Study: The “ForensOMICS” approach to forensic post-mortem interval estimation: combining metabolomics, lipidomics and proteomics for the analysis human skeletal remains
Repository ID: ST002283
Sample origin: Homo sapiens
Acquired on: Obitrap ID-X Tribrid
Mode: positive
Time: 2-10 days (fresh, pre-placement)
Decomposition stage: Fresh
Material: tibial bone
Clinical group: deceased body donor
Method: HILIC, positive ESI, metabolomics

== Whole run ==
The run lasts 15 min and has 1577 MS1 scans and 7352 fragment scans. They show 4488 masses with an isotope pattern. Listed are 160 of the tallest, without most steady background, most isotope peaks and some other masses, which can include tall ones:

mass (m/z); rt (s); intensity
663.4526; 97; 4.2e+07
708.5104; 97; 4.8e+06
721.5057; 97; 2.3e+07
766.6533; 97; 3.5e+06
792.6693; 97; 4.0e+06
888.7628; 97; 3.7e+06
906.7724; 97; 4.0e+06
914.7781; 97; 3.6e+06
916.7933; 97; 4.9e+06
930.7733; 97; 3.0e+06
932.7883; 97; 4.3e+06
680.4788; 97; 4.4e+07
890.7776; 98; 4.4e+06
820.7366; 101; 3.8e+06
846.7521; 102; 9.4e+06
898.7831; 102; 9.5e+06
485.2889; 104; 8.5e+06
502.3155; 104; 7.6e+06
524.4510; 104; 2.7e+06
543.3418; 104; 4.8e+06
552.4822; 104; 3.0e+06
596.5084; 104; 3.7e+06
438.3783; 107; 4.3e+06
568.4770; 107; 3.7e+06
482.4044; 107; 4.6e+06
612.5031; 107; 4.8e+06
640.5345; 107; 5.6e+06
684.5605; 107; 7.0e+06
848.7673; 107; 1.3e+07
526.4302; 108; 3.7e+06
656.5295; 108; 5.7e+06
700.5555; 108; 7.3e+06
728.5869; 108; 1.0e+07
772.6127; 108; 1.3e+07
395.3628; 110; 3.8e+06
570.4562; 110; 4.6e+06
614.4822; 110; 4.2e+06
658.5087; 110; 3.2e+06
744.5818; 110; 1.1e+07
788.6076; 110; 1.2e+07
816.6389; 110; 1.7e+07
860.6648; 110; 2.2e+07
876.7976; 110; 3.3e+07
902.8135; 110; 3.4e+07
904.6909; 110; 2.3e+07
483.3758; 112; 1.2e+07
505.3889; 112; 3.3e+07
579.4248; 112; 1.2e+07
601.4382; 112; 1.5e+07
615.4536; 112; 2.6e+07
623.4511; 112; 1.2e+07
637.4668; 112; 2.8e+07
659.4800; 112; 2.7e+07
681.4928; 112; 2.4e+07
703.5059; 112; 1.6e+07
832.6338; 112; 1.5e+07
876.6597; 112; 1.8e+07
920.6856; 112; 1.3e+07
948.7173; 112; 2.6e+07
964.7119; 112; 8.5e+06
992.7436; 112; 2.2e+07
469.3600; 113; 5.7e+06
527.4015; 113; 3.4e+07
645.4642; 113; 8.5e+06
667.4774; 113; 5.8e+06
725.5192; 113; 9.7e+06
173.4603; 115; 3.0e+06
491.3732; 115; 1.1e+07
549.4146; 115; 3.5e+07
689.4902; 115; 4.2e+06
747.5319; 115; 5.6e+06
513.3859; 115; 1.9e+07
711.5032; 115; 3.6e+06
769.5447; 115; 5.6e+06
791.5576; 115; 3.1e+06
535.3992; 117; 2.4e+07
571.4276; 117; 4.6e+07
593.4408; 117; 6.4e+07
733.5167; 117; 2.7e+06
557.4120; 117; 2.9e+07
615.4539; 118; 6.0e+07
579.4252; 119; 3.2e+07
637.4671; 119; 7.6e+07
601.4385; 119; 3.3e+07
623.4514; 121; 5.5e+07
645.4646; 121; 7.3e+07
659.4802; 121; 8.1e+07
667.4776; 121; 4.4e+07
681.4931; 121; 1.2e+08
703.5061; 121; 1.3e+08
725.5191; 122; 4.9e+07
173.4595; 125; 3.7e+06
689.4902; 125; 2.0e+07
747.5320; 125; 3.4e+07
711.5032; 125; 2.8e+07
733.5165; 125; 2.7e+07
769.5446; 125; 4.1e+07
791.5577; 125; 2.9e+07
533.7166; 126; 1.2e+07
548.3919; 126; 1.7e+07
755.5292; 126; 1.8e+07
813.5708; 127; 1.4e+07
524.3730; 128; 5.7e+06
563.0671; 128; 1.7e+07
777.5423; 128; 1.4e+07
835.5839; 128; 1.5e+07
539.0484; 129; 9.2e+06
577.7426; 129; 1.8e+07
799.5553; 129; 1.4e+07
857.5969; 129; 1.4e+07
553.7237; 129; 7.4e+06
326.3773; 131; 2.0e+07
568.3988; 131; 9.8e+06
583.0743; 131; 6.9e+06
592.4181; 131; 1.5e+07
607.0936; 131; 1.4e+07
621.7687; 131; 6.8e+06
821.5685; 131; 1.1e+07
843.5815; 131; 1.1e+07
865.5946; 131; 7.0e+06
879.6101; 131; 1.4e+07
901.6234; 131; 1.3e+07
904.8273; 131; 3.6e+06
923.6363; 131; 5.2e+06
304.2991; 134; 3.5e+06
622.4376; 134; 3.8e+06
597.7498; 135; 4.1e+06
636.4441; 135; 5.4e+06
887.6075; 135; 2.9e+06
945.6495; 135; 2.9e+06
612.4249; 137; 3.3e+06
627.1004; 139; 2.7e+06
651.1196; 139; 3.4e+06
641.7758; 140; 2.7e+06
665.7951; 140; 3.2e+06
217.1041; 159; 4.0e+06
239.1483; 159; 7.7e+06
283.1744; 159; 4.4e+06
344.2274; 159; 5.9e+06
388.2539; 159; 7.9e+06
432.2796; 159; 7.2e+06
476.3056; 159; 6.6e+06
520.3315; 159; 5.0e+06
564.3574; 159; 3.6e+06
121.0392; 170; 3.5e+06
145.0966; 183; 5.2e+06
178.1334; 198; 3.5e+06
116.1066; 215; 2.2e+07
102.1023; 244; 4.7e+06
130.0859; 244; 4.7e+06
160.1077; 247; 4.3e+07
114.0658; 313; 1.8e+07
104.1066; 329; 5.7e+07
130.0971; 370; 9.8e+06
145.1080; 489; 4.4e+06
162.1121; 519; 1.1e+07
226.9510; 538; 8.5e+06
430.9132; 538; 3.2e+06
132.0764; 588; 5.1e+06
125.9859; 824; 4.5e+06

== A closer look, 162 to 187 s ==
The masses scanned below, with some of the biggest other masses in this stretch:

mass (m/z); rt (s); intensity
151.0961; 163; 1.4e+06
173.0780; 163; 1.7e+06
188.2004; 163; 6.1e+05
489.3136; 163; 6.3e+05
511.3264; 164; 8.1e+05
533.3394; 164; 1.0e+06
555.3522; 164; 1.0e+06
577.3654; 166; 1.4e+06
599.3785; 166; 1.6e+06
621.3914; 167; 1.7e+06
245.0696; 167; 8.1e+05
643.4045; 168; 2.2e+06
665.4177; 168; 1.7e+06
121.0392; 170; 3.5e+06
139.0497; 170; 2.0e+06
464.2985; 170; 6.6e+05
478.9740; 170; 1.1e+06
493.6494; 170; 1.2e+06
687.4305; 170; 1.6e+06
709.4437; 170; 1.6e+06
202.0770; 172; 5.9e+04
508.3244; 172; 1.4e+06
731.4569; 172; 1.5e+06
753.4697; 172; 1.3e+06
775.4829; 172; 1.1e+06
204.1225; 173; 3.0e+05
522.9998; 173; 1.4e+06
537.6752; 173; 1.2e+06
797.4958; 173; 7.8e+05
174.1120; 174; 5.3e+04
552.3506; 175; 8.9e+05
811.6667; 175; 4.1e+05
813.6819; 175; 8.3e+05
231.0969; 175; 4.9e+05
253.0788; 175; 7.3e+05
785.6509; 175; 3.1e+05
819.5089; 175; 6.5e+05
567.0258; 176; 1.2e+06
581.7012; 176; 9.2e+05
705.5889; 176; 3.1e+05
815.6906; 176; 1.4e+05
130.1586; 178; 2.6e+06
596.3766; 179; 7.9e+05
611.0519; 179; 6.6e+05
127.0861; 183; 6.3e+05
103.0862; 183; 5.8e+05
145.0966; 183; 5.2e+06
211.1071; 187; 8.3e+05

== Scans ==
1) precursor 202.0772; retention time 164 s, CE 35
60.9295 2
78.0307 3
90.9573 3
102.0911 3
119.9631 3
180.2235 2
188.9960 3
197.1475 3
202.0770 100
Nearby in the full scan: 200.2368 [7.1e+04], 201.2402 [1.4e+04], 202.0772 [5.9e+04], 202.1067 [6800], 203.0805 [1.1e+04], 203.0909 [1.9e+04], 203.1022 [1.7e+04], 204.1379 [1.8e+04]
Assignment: Reads as inorganic or metal-containing ion. This scan alone may not settle the call.

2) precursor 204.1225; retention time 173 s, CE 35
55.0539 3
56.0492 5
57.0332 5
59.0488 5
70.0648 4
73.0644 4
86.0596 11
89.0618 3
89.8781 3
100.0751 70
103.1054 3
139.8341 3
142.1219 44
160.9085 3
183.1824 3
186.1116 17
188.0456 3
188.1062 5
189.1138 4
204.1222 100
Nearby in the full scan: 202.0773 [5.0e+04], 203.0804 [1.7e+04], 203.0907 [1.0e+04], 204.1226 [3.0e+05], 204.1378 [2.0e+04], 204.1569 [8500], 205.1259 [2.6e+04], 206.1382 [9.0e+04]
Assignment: The ion is C9H18NO4+.
Peaks: m/z 55.0539 C4H7+; m/z 56.0492 C3H6N+; m/z 57.0332 C3H5O+; m/z 59.0488 C3H7O+; m/z 70.0648 C4H8N+; m/z 73.0644 C4H9O+; m/z 86.0596 C4H8NO+; m/z 100.0751 C5H10NO+; m/z 142.1219 C8H16NO+ (CH2O3 lost); m/z 186.1116 C9H16NO3+ (H2O lost); m/z 204.1222 C9H18NO4+ precursor

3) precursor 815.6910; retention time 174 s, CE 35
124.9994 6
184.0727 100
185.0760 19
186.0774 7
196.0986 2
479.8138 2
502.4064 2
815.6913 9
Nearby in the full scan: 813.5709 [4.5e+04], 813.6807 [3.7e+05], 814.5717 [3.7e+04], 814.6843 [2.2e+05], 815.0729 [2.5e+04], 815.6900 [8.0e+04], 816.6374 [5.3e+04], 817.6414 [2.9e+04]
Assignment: Tentatively the lipid SM 42:2;O2 (C47H93N2O6P, [M+H]+). The selected precursor is its M+2 isotope peak.

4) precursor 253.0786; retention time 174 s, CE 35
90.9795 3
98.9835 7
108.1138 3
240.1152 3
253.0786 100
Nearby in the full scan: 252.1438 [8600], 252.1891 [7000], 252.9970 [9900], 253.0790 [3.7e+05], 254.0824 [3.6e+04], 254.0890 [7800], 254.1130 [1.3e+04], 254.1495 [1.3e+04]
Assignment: Ion C9H14N2NaO5+, likely [M+Na]+ of C9H14N2O5; structure open. Another ion of the same compound would help confirm this.
Peaks: m/z 90.9795 C3NaO2+; m/z 253.0786 C9H14N2NaO5+ precursor

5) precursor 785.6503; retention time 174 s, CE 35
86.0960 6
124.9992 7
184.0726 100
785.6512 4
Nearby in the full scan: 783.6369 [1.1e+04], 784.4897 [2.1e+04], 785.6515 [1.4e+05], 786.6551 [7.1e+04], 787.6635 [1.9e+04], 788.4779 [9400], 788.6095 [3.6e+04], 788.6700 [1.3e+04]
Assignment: SM 40:2;O2, C45H89N2O6P, [M+H]+; sphingomyelin by its class-specific fragments. Sum composition; the individual chains are not resolved.
Peaks: m/z 86.0960 C5H12N+; m/z 124.9992 C2H6O4P+; m/z 184.0726 C5H15NO4P+; m/z 785.6512 C45H90N2O6P+ precursor

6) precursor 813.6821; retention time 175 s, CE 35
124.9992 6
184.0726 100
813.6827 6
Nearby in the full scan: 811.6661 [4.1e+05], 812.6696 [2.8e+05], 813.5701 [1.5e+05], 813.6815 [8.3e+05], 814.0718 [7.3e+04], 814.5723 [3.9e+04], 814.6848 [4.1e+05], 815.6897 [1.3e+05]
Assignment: Lipid SM 42:2;O2 (C47H93N2O6P, [M+H]+); chains and positions are not fixed.
Peaks: m/z 124.9992 C2H6O4P+; m/z 184.0726 C5H15NO4P+; m/z 813.6827 C47H94N2O6P+ precursor

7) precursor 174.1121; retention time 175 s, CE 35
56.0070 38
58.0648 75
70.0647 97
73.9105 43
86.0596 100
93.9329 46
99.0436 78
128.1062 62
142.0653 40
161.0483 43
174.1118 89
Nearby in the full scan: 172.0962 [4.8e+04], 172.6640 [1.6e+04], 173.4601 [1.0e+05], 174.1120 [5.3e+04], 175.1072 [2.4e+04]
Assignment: Ion C8H16NO3+, likely [M+H]+ of C8H15NO3; structure open.
Peaks: m/z 58.0648 C3H8N+; m/z 70.0647 C4H8N+; m/z 86.0596 C4H8NO+ (C4H8O2 lost); m/z 99.0436 C5H7O2+ (C3H9NO lost); m/z 128.1062 C7H14NO+ (CH2O2 lost); m/z 174.1118 C8H16NO3+ precursor

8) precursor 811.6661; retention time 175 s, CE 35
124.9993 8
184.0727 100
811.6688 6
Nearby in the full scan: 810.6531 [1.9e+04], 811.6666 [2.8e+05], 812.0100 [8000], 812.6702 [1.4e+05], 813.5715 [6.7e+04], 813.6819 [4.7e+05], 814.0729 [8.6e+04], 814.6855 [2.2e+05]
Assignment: Ion C47H92N2O6P+, likely [M+H]+ of C47H91N2O6P; structure open.
Peaks: m/z 124.9993 C2H6O4P+; m/z 184.0727 C5H15NO4P+; m/z 811.6688 C47H92N2O6P+ precursor

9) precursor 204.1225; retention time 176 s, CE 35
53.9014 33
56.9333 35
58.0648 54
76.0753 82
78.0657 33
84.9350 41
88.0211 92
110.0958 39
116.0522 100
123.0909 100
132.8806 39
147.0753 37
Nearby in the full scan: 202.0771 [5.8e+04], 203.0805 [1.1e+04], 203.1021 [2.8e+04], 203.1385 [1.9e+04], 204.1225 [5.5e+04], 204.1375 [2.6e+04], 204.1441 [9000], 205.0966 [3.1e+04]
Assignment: Best ion formula, uncertain: C9H18NO4+. Some main peaks are unassigned, so the spectrum may be mixed.

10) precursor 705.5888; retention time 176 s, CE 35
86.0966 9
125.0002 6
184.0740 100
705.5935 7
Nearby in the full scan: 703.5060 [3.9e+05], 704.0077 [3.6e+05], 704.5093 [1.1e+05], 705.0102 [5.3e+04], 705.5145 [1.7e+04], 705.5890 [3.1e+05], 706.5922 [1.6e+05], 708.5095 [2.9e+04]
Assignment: The ion is C39H82N2O6P+.
Peaks: m/z 86.0966 C5H12N+; m/z 125.0002 C2H6O4P+; m/z 705.5935 C39H82N2O6P+ precursor

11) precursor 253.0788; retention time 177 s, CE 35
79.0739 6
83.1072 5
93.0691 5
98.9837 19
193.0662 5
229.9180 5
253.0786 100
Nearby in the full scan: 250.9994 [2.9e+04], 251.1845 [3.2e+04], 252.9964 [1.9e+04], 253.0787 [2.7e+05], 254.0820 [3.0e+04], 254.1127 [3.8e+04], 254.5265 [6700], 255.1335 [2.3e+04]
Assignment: Ion C9H14N2NaO5+, likely [M+Na]+ of C9H14N2O5; structure open. Another ion of the same compound would help confirm this.
Peaks: m/z 93.0691 C7H9+; m/z 253.0786 C9H14N2NaO5+ precursor

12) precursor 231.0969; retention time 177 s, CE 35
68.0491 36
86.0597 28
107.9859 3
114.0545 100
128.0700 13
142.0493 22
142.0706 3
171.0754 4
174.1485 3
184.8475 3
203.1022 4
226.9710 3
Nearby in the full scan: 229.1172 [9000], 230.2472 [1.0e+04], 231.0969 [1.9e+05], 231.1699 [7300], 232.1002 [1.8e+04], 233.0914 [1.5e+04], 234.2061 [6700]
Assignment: Comes out with scan 4, and together they fit one molecule, C9H14N2O5, as [M+Na]+ there and [M+H]+ here. So this ion is probably C9H15N2O5+.
Peaks: m/z 68.0491 C4H6N+; m/z 86.0597 C4H8NO+; m/z 114.0545 C5H8NO2+; m/z 128.0700 C6H10NO2+; m/z 142.0493 C6H8NO3+ (C3H7NO2 lost); m/z 203.1022 C8H15N2O4+ (CO lost)
Structure candidates for C9H14N2O5 [M+H]+, most likely first: 15% COC(=O)CNC(=O)C1CC(O)CN1C=O (in silico); 3% CC(NC(=O)C1CC(O)CN1C=O)C(=O)O (in silico); 82% none of these

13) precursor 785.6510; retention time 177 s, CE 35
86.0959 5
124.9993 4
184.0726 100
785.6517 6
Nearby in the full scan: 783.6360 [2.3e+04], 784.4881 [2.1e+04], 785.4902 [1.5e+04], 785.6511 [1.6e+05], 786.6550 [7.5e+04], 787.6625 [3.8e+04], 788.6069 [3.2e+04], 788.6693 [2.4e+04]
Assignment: Lipid: SM 40:2;O2 (C45H89N2O6P, [M+H]+). Only the total of carbons and double bonds is known.
Peaks: m/z 86.0959 C5H12N+; m/z 124.9993 C2H6O4P+; m/z 184.0726 C5H15NO4P+; m/z 785.6517 C45H90N2O6P+ precursor

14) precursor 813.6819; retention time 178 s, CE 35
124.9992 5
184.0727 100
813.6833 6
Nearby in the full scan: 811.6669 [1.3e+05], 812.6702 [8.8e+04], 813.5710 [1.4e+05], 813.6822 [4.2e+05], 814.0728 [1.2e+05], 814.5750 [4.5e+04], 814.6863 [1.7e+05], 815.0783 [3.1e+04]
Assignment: sphingomyelin; SM 42:2;O2; C47H93N2O6P; [M+H]+.
Peaks: m/z 124.9992 C2H6O4P+; m/z 184.0727 C5H15NO4P+; m/z 813.6833 C47H94N2O6P+ precursor

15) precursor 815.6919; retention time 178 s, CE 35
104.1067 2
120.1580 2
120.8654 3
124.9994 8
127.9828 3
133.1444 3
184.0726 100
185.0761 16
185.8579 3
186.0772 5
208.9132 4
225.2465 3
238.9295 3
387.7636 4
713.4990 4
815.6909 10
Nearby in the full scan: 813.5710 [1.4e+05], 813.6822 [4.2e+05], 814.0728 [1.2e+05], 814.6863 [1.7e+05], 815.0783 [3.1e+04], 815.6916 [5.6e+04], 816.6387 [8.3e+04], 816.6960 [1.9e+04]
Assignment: Likely the lipid SM 42:2;O2 (C47H93N2O6P, [M+H]+). The selected precursor is its M+2 isotope peak.

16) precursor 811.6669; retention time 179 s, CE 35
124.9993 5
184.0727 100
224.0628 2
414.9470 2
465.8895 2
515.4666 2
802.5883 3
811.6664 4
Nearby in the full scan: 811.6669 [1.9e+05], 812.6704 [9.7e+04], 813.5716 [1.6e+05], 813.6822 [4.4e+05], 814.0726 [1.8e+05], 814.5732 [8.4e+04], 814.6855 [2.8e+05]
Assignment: Fragments are those of a sphingomyelin. Mass fits SM 42:3;O2, C47H91N2O6P, as [M+H]+. Only the total of carbons and double bonds is known.
Peaks: m/z 124.9993 C2H6O4P+; m/z 184.0727 C5H15NO4P+; m/z 811.6664 C47H92N2O6P+ precursor

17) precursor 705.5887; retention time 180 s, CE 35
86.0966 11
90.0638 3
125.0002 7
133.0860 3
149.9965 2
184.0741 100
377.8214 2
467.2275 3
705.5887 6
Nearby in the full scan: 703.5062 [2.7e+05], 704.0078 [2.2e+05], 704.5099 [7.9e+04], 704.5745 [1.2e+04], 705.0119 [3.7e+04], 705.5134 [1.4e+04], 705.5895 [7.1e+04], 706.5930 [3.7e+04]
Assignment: The ion is C39H82N2O6P+. Class: Sphingolipids.
Peaks: m/z 86.0966 C5H12N+; m/z 125.0002 C2H6O4P+; m/z 705.5887 C39H82N2O6P+ precursor

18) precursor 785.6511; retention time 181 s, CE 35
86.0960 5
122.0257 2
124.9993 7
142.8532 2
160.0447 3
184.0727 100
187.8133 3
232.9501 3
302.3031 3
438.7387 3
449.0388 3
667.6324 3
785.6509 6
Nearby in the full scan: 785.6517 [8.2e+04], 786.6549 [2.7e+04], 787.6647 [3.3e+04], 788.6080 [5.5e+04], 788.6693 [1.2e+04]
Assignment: Fragments are those of a sphingomyelin. Mass fits SM 40:2;O2, C45H89N2O6P, as [M+H]+. Only the total of carbons and double bonds is known.
Peaks: m/z 86.0960 C5H12N+; m/z 124.9993 C2H6O4P+; m/z 184.0727 C5H15NO4P+; m/z 785.6509 C45H90N2O6P+ precursor

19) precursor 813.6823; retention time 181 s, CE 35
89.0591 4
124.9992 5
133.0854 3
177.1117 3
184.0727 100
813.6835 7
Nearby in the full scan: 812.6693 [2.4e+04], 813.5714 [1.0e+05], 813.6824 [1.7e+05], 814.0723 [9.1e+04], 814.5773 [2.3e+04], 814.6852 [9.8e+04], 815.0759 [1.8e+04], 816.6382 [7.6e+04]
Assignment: Ion C47H94N2O6P+, likely [M+H]+ of C47H93N2O6P; structure open.
Peaks: m/z 124.9992 C2H6O4P+; m/z 184.0727 C5H15NO4P+; m/z 813.6835 C47H94N2O6P+ precursor

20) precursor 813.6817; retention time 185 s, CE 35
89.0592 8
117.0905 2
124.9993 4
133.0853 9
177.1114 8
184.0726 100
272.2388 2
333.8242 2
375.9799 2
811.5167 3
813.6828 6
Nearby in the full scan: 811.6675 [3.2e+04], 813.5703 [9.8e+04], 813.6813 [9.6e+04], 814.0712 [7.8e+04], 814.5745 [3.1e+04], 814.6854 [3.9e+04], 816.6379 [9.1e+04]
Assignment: Lipid SM 42:2;O2 (C47H93N2O6P, [M+H]+); chains and positions are not fixed.
Peaks: m/z 124.9993 C2H6O4P+; m/z 184.0726 C5H15NO4P+; m/z 813.6828 C47H94N2O6P+ precursor

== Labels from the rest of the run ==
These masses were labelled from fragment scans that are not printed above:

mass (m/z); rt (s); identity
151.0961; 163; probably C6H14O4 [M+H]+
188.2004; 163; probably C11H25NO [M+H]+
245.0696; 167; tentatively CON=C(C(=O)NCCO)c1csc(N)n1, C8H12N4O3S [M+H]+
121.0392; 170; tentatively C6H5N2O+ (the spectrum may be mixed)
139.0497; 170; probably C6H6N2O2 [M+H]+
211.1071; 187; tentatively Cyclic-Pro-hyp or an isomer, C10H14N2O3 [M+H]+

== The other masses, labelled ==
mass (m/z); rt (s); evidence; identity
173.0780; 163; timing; probably [M+Na]+ of the molecule that gives 151.0961 (C6H14O4)
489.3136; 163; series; likely a PEG-type polymer or detergent, one of a series 44.026 Da apart in neutral mass
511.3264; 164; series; likely a PEG-type polymer or detergent, one of a series 44.026 Da apart in neutral mass
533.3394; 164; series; likely a PEG-type polymer or detergent, one of a series 44.026 Da apart in neutral mass
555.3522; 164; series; likely a PEG-type polymer or detergent, one of a series 44.026 Da apart in neutral mass
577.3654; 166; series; likely a PEG-type polymer or detergent, one of a series 44.026 Da apart in neutral mass
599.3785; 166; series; likely a PEG-type polymer or detergent, one of a series 44.026 Da apart in neutral mass
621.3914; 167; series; likely a PEG-type polymer or detergent, one of a series 44.026 Da apart in neutral mass
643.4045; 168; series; likely a PEG-type polymer or detergent, one of a series 44.026 Da apart in neutral mass
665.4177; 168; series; likely a PEG-type polymer or detergent, one of a series 44.026 Da apart in neutral mass
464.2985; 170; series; likely a PEG-type polymer or detergent, one of a series 44.026 Da apart in neutral mass
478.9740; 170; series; likely a PEG-type polymer or detergent, one of a series 44.026 Da apart in neutral mass
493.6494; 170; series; likely a PEG-type polymer or detergent, one of a series 44.026 Da apart in neutral mass
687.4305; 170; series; likely a PEG-type polymer or detergent, one of a series 44.026 Da apart in neutral mass
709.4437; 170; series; likely a PEG-type polymer or detergent, one of a series 44.026 Da apart in neutral mass
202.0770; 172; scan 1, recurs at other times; probably an inorganic or metal-containing ion (perhaps background, or a peak's tail)
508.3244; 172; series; likely a PEG-type polymer or detergent, one of a series 44.026 Da apart in neutral mass
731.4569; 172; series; likely a PEG-type polymer or detergent, one of a series 44.026 Da apart in neutral mass
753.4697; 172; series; likely a PEG-type polymer or detergent, one of a series 44.026 Da apart in neutral mass
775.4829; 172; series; likely a PEG-type polymer or detergent, one of a series 44.026 Da apart in neutral mass
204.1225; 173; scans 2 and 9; C9H18NO4+
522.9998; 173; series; likely a PEG-type polymer or detergent, one of a series 44.026 Da apart in neutral mass
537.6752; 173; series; likely a PEG-type polymer or detergent, one of a series 44.026 Da apart in neutral mass
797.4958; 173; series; likely a PEG-type polymer or detergent, one of a series 44.026 Da apart in neutral mass
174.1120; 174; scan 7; probably C8H15NO3 [M+H]+
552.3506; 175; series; likely a PEG-type polymer or detergent, one of a series 44.026 Da apart in neutral mass
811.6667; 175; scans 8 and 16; SM 42:3;O2, C47H91N2O6P [M+H]+
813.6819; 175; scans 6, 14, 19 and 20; SM 42:2;O2, C47H93N2O6P [M+H]+
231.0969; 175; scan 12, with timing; probably [M+H]+ of the molecule that gives 253.0788 (C9H14N2O5)
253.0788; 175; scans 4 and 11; probably C9H14N2O5 [M+Na]+
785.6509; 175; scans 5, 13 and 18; SM 40:2;O2, C45H89N2O6P [M+H]+
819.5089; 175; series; likely a PEG-type polymer or detergent, one of a series 44.026 Da apart in neutral mass
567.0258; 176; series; likely a PEG-type polymer or detergent, one of a series 44.026 Da apart in neutral mass
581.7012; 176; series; likely a PEG-type polymer or detergent, one of a series 44.026 Da apart in neutral mass
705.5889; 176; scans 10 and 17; C39H82N2O6P+
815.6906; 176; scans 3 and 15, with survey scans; probably an isotope peak of 813.6819
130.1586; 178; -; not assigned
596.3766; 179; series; likely a PEG-type polymer or detergent, one of a series 44.026 Da apart in neutral mass
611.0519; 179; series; likely a PEG-type polymer or detergent, one of a series 44.026 Da apart in neutral mass
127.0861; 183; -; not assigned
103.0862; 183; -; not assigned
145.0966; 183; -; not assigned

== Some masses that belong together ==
- At 163 s, 2 masses probably come from one molecule, C6H14O4: 151.0961 [M+H]+ and 173.0780 [M+Na]+.
- At 175 s, 2 masses probably come from one molecule, C9H14N2O5: 253.0788 [M+Na]+ and 231.0969 [M+H]+.